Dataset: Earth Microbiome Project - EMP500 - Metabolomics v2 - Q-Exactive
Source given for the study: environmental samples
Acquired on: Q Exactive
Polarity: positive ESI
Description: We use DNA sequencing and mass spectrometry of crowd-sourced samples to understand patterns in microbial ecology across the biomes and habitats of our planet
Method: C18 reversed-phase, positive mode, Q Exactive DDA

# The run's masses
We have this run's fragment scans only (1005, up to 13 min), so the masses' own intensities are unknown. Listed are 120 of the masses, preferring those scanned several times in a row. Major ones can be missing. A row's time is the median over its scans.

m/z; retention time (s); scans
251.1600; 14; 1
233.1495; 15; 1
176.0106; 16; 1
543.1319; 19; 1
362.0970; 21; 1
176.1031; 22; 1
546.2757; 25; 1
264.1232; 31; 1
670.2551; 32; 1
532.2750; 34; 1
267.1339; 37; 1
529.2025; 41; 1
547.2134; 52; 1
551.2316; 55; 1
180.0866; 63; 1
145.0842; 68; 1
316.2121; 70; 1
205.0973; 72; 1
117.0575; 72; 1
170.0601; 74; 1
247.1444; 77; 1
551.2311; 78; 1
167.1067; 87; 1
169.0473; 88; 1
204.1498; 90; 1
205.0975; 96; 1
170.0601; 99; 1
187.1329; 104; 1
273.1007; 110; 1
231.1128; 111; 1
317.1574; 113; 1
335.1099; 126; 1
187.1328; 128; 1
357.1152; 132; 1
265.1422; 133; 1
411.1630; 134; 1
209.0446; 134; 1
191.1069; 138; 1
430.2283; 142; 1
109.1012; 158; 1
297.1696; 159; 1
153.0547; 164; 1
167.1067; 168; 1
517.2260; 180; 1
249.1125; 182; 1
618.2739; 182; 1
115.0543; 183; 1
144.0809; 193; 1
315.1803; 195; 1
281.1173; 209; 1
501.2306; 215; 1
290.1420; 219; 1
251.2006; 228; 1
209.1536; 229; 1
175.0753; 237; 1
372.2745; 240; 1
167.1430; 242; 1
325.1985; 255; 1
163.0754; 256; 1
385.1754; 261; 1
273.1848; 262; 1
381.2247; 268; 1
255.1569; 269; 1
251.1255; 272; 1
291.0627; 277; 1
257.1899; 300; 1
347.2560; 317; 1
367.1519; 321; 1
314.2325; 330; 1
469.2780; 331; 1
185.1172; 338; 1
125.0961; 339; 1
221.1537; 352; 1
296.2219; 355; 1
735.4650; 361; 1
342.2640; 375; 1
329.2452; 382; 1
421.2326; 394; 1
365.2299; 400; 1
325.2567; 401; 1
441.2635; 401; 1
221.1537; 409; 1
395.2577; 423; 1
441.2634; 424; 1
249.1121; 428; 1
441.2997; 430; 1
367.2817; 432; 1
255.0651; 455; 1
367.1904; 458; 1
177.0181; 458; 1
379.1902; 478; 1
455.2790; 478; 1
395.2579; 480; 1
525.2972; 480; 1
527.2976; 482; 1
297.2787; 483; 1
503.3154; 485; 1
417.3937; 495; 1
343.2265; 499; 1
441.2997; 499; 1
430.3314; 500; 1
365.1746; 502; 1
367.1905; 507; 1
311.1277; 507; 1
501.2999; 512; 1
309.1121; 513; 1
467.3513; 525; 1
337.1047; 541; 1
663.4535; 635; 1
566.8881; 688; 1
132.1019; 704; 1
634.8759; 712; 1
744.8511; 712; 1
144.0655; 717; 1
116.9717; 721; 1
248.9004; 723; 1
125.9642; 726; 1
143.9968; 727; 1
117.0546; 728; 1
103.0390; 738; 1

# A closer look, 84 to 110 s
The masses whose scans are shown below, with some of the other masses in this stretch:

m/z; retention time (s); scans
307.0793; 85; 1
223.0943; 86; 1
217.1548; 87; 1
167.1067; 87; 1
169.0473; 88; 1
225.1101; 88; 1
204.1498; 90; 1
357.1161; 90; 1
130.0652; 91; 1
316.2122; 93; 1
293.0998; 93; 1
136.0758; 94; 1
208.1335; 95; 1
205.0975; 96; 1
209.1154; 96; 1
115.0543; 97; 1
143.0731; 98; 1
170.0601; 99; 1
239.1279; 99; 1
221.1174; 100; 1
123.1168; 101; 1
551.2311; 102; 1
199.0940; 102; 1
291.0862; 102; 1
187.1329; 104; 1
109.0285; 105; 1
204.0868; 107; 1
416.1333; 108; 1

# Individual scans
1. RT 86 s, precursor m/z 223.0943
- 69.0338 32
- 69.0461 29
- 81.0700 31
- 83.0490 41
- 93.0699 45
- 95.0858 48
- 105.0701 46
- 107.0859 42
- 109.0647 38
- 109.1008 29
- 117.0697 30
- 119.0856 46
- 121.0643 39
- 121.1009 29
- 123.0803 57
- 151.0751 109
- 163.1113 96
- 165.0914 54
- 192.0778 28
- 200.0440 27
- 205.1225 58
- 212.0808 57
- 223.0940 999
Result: Ion formula probably C10H16NaO4+. The call may need more than this one scan.
Assigned peaks: 69.0338: C4H5O+ | 81.0700: C6H9+ | 83.0490: C5H7O+ | 93.0699: C7H9+ | 95.0858: C7H11+ | 105.0701: C8H9+ | 107.0859: C8H11+ | 109.0647: C7H9O+ | 109.1008: C8H13+ | 117.0697: C9H9+ | 119.0856: C9H11+ | 121.0643: C8H9O+ | 121.1009: C9H13+ | 123.0803: C8H11O+ | 151.0751: C9H11O2+ | 165.0914: C10H13O2+ | 223.0940: precursor

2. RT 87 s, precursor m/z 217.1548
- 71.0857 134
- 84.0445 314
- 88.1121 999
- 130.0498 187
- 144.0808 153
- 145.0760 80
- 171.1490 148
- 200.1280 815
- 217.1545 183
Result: Ion C10H21N2O3+, likely [M+H]+ of C10H20N2O3; structure open. Class: Carboxylic acids and derivatives.
Candidates for C10H20N2O3 [M+H]+, with the chance of each: 2-amino-5-oxo-5-(pentylamino)pentanoic acid, CCCCCNC(=O)CCC(N)C(=O)O (17%) | CC(C)CCNC(=O)CCC(N)C(=O)O (in silico) (8%) | 2-amino-5-(2-methylbutylamino)-5-oxopentanoic acid, CCC(C)CNC(=O)CCC(N)C(=O)O (in silico) (5%) | other (70%)
Assigned peaks: 71.0857: C5H11+ | 84.0445: C4H6NO+ | 88.1121: C5H14N+ | 130.0498: C5H8NO3+ (loss of C5H13N) | 171.1490: C9H19N2O+ (loss of CH2O2) | 200.1280: C10H18NO3+ (loss of NH3) | 217.1545: precursor

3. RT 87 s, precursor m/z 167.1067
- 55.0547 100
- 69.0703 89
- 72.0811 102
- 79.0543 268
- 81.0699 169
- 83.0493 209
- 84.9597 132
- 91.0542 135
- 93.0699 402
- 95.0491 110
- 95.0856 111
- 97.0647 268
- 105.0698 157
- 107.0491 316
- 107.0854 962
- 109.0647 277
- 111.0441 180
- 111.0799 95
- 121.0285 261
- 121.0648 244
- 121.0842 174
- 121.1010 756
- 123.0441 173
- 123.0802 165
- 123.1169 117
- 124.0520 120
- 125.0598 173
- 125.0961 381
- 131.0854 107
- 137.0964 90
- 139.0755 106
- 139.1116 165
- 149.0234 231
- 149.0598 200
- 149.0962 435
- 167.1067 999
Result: Ion C10H15O2+, likely [M+H]+ of C10H14O2; structure open.
Assigned peaks: 55.0547: C4H7+ | 69.0703: C5H9+ (loss of C5H6O2) | 79.0543: C6H7+ (loss of C4H8O2) | 81.0699: C6H9+ (loss of C4H6O2) | 83.0493: C5H7O+ (loss of C5H8O) | 91.0542: C7H7+ (loss of C3H8O2) | 93.0699: C7H9+ (loss of C3H6O2) | 95.0491: C6H7O+ (loss of C4H8O) | 95.0856: C7H11+ (loss of C3H4O2) | 97.0647: C6H9O+ (loss of C4H6O) | 105.0698: C8H9+ (loss of C2H6O2) | 107.0491: C7H7O+ (loss of C3H8O) | 107.0854: C8H11+ (loss of C2H4O2) | 109.0647: C7H9O+ (loss of C3H6O) | 111.0441: C6H7O2+ (loss of C4H8) | 111.0799: C7H11O+ (loss of C3H4O) | 121.0648: C8H9O+ (loss of C2H6O) | 121.1010: C9H13+ (loss of CH2O2) | 123.0441: C7H7O2+ (loss of C3H8) | 123.0802: C8H11O+ (loss of C2H4O) | 123.1169: C9H15+ (loss of CO2) | 124.0520: C7H8O2+• | 125.0598: C7H9O2+ (loss of C3H6) | 125.0961: C8H13O+ (loss of C2H2O) | 131.0854: C10H11+ (loss of 2 H2O) | 137.0964: C9H13O+ (loss of CH2O) | 139.0755: C8H11O2+ (loss of C2H4) | 139.1116: C9H15O+ (loss of CO) | 149.0962: C10H13O+ (loss of H2O) | 167.1067: precursor

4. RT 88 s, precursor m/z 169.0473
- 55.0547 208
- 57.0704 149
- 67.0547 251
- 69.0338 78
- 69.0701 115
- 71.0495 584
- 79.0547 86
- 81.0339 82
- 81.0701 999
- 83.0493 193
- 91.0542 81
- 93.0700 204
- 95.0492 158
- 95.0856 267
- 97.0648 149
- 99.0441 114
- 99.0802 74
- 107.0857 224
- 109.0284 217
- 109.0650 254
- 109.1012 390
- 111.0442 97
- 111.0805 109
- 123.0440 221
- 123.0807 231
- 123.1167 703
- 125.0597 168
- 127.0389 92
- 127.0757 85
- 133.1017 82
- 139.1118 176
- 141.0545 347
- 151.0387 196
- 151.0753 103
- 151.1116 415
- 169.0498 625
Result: Ion C8H9O4+, likely [M+H]+ of C8H8O4; structure open.
Assigned peaks: 55.0547: C4H7+ | 67.0547: C5H7+ | 69.0338: C4H5O+ | 69.0701: C5H9+ (loss of C3O4) | 71.0495: C4H7O+ (loss of C4H2O3) | 79.0547: C6H7+ (loss of C2H2O4) | 81.0339: C5H5O+ (loss of C3H4O3) | 81.0701: C6H9+ (loss of C2O4) | 83.0493: C5H7O+ (loss of C3H2O3) | 91.0542: C7H7+ (loss of CH2O4) | 95.0492: C6H7O+ (loss of C2H2O3) | 97.0648: C6H9O+ (loss of C2O3) | 99.0441: C5H7O2+ (loss of C3H2O2) | 109.0284: C6H5O2+ (loss of C2H4O2) | 111.0442: C6H7O2+ (loss of C2H2O2) | 123.0440: C7H7O2+ (loss of CH2O2) | 125.0597: C7H9O2+ (loss of CO2) | 127.0389: C6H7O3+ (loss of C2H2O) | 141.0545: C7H9O3+ (loss of CO) | 151.0387: C8H7O3+ (loss of H2O) | 169.0498: precursor

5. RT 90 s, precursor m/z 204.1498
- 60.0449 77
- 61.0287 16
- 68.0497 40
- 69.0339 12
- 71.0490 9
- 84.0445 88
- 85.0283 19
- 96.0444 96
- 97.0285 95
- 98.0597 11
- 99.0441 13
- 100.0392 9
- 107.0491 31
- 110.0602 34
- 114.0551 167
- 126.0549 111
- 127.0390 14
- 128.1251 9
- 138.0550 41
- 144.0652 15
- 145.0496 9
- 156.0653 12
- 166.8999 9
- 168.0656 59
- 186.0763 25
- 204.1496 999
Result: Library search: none. No formula scored well. By mass alone: 68.0497 C4H6N+.

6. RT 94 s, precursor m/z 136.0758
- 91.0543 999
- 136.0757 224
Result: Composition C8H10NO+; not identified further.
Assigned peaks: 91.0543: C7H7+ (loss of CH3NO) | 136.0757: precursor

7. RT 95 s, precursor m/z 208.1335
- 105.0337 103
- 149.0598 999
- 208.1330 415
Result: Composition C12H18NO2+; not identified further.
Assigned peaks: 105.0337: C7H5O+ | 149.0598: C9H9O2+ (loss of C3H9N) | 208.1330: precursor

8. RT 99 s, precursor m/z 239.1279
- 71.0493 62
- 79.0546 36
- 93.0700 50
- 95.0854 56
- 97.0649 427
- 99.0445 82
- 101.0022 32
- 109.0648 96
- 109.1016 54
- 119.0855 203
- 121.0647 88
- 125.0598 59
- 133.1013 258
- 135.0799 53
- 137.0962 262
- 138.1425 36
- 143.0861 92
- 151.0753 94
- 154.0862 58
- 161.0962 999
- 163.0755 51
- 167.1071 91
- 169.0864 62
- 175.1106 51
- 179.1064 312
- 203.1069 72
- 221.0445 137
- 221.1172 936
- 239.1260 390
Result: Ion C13H19O4+, likely [M+H]+ of C13H18O4; structure open.
Assigned peaks: 71.0493: C4H7O+ | 93.0700: C7H9+ | 95.0854: C7H11+ | 97.0649: C6H9O+ | 99.0445: C5H7O2+ | 109.0648: C7H9O+ | 109.1016: C8H13+ | 119.0855: C9H11+ | 121.0647: C8H9O+ | 125.0598: C7H9O2+ | 133.1013: C10H13+ | 135.0799: C9H11O+ | 137.0962: C9H13O+ | 143.0861: C11H11+ | 151.0753: C9H11O2+ (loss of C4H8O2) | 161.0962: C11H13O+ (loss of C2H6O3) | 163.0755: C10H11O2+ (loss of C3H8O2) | 167.1071: C10H15O2+ (loss of C3H4O2) | 169.0864: C9H13O3+ (loss of C4H6O) | 179.1064: C11H15O2+ (loss of C2H4O2) | 203.1069: C13H15O2+ (loss of 2 H2O) | 221.1172: C13H17O3+ (loss of H2O) | 239.1260: precursor

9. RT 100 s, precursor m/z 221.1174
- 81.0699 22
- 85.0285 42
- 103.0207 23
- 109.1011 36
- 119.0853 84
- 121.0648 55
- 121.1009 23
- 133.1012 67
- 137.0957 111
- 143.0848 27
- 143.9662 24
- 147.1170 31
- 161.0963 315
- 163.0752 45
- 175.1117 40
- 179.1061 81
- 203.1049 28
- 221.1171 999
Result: Comes out with scan 8, and together they fit one molecule, C13H18O4, as [M+H]+ there and [M+H-H2O]+ here. So this ion is probably C13H17O3+.
Assigned peaks: 81.0699: C6H9+ | 85.0285: C4H5O2+ | 109.1011: C8H13+ | 119.0853: C9H11+ | 121.0648: C8H9O+ | 121.1009: C9H13+ | 133.1012: C10H13+ (loss of C3H4O3) | 137.0957: C9H13O+ (loss of C4H4O2) | 143.0848: C11H11+ (loss of C2H6O3) | 147.1170: C11H15+ (loss of C2H2O3) | 161.0963: C11H13O+ (loss of C2H4O2) | 163.0752: C10H11O2+ (loss of C3H6O) | 175.1117: C12H15O+ (loss of CH2O2) | 179.1061: C11H15O2+ (loss of C2H2O) | 221.1171: precursor

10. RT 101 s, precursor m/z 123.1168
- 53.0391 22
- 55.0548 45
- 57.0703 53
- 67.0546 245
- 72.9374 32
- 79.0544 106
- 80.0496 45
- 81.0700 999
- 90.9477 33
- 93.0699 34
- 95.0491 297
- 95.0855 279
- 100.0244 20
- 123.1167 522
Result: Composition C9H15+; not identified further.
Assigned peaks: 55.0548: C4H7+ (loss of C5H8) | 57.0703: C4H9+ (loss of C5H6) | 67.0546: C5H7+ (loss of C4H8) | 79.0544: C6H7+ (loss of C3H8) | 81.0700: C6H9+ (loss of C3H6) | 95.0855: C7H11+ (loss of C2H4) | 123.1167: precursor

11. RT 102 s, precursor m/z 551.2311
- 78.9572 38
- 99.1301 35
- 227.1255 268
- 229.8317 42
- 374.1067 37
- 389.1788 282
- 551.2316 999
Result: Ion formula probably C22H40NaO14+.
Assigned peaks: 227.1255: C10H20NaO4+ | 389.1788: C16H30NaO9+ | 551.2316: precursor

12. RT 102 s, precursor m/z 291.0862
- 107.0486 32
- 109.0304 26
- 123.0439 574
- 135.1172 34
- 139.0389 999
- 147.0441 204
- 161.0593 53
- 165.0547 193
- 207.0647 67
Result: Neutral formula C15H14O6 ([M+H]+); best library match epicatechin, SMILES C1(O)Cc2c(O)cc(O)cc2OC1c1ccc(O)c(O)c1. Could also be 3`,4,4`,5,7-Pentahydroxyflavan (Oc1cc(O)c2c(c1)OC(c1ccc(O)c(O)c1)CC2O). Compound class: Flavonoids.
Assigned peaks: 123.0439: C7H7O2+ | 139.0389: C7H7O3+ | 147.0441: C9H7O2+ | 161.0593: C10H9O2+ | 165.0547: C9H9O3+

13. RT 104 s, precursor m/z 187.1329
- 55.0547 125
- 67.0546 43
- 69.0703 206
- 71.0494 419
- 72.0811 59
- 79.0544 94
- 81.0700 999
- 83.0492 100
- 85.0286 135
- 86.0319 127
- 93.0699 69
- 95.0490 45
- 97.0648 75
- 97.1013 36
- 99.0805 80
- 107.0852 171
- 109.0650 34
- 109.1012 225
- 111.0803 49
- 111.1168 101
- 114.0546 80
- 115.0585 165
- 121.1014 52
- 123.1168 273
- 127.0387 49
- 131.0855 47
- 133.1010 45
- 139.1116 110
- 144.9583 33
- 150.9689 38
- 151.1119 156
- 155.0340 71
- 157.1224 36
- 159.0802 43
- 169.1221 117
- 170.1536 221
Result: Ion C10H19O3+, likely [M+H]+ of C10H18O3; structure open.
Assigned peaks: 55.0547: C4H7+ | 67.0546: C5H7+ | 69.0703: C5H9+ | 71.0494: C4H7O+ | 79.0544: C6H7+ | 81.0700: C6H9+ | 83.0492: C5H7O+ | 85.0286: C4H5O2+ | 93.0699: C7H9+ | 95.0490: C6H7O+ | 97.0648: C6H9O+ (loss of C4H10O2) | 99.0805: C6H11O+ (loss of C4H8O2) | 107.0852: C8H11+ | 109.1012: C8H13+ (loss of C2H6O3) | 111.0803: C7H11O+ (loss of C3H8O2) | 111.1168: C8H15+ (loss of C2H4O3) | 121.1014: C9H13+ | 123.1168: C9H15+ (loss of CH2O2 + H2O) | 133.1010: C10H13+ (loss of 3 H2O) | 139.1116: C9H15O+ (loss of CH4O2) | 151.1119: C10H15O+ (loss of 2 H2O) | 169.1221: C10H17O2+ (loss of H2O)

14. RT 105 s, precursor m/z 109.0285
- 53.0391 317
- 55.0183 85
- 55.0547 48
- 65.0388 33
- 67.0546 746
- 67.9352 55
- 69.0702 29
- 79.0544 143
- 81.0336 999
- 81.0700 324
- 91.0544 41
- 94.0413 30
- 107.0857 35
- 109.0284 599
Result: Ion formula probably C6H5O2+.
Assigned peaks: 53.0391: C4H5+ (loss of C2O2) | 55.0183: C3H3O+ (loss of C3H2O) | 81.0336: C5H5O+ (loss of CO) | 109.0284: precursor

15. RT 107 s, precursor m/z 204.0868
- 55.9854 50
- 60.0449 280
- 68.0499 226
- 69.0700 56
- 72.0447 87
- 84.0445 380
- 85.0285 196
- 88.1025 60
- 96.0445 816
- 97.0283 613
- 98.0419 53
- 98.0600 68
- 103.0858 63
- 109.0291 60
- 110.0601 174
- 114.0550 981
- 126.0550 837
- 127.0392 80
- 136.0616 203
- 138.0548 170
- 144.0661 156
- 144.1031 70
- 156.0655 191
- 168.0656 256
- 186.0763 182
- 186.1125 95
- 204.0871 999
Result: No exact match. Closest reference: Glucosamine, NC1C(O)OC(CO)C(O)C1O ([M+H-H2O]+ 162.0761), shifted by +42.0106 (+C2H2O). That gives C8H14NO5+. Treat the relationship as a lead only.
Assigned peaks: 60.0449: C2H6NO+ | 68.0499: C4H6N+ | 72.0447: C3H6NO+ | 84.0445: C4H6NO+ | 85.0285: C4H5O2+ | 96.0445: C5H6NO+ | 97.0283: C5H5O2+ | 98.0600: C5H8NO+ | 109.0291: C6H5O2+ | 110.0601: C6H8NO+ (loss of C2H6O4) | 114.0550: C5H8NO2+ (loss of C3H6O3) | 126.0550: C6H8NO2+ (loss of C2H6O3) | 127.0392: C6H7O3+ (loss of C2H7NO2) | 138.0548: C7H8NO2+ | 144.0661: C6H10NO3+ (loss of C2H4O2) | 156.0655: C7H10NO3+ (loss of CH4O2) | 168.0656: C8H10NO3+ (loss of 2 H2O) | 186.0763: C8H12NO4+ (loss of H2O) | 204.0871: precursor

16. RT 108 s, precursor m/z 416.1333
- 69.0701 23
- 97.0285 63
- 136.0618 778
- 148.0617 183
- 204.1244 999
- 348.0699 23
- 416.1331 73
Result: Ion C15H23N5O7P+, likely [M+H]+ of C15H22N5O7P; structure open.
Candidates for C15H22N5O7P [M+H]+, with the chance of each: CC(C)=CCNc1ncnc2c1ncn2C1OC(CO)C(OP(=O)(O)O)C1O (in silico) (13%) | CC(C)=CCNc1ncnc2c1ncn2C1OC(CO)C(O)C1OP(=O)(O)O (in silico) (3%) | other (84%)
Assigned peaks: 97.0285: C5H5O2+ | 136.0618: C5H6N5+ | 148.0617: C6H6N5+ | 204.1244: C10H14N5+ | 416.1331: precursor

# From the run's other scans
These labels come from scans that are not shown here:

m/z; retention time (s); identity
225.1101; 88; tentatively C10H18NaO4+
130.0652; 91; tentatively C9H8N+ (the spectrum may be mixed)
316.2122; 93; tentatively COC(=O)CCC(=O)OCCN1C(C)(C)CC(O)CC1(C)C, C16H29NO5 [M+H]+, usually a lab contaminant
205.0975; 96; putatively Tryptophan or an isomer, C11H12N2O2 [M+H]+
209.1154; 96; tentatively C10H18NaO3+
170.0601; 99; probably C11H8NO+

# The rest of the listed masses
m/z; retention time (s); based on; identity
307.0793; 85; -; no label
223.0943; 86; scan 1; tentatively C10H16NaO4+
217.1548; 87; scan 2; probably C10H20N2O3 [M+H]+
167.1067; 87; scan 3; probably C10H14O2 [M+H]+
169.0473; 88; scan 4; probably C8H8O4 [M+H]+
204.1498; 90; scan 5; no label
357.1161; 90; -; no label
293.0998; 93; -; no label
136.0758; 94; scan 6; C8H10NO+
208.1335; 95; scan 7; C12H18NO2+
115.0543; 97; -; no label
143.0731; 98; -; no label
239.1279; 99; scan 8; probably C13H18O4 [M+H]+
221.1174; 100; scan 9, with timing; probably [M+H-H2O]+ of the molecule that gives 239.1279 (C13H18O4)
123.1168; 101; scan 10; C9H15+
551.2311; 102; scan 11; tentatively C22H40NaO14+
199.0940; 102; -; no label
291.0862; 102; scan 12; putatively epicatechin or an isomer, C15H14O6 [M+H]+
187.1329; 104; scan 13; probably C10H18O3 [M+H]+
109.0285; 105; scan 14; tentatively C6H5O2+
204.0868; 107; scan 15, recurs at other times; C8H14NO5+ (perhaps background, or a peak's tail)
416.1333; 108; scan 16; probably C15H22N5O7P [M+H]+

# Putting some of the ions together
- At 99 s, 2 masses probably come from one molecule, C13H18O4: 239.1279 [M+H]+ and 221.1174 [M+H-H2O]+.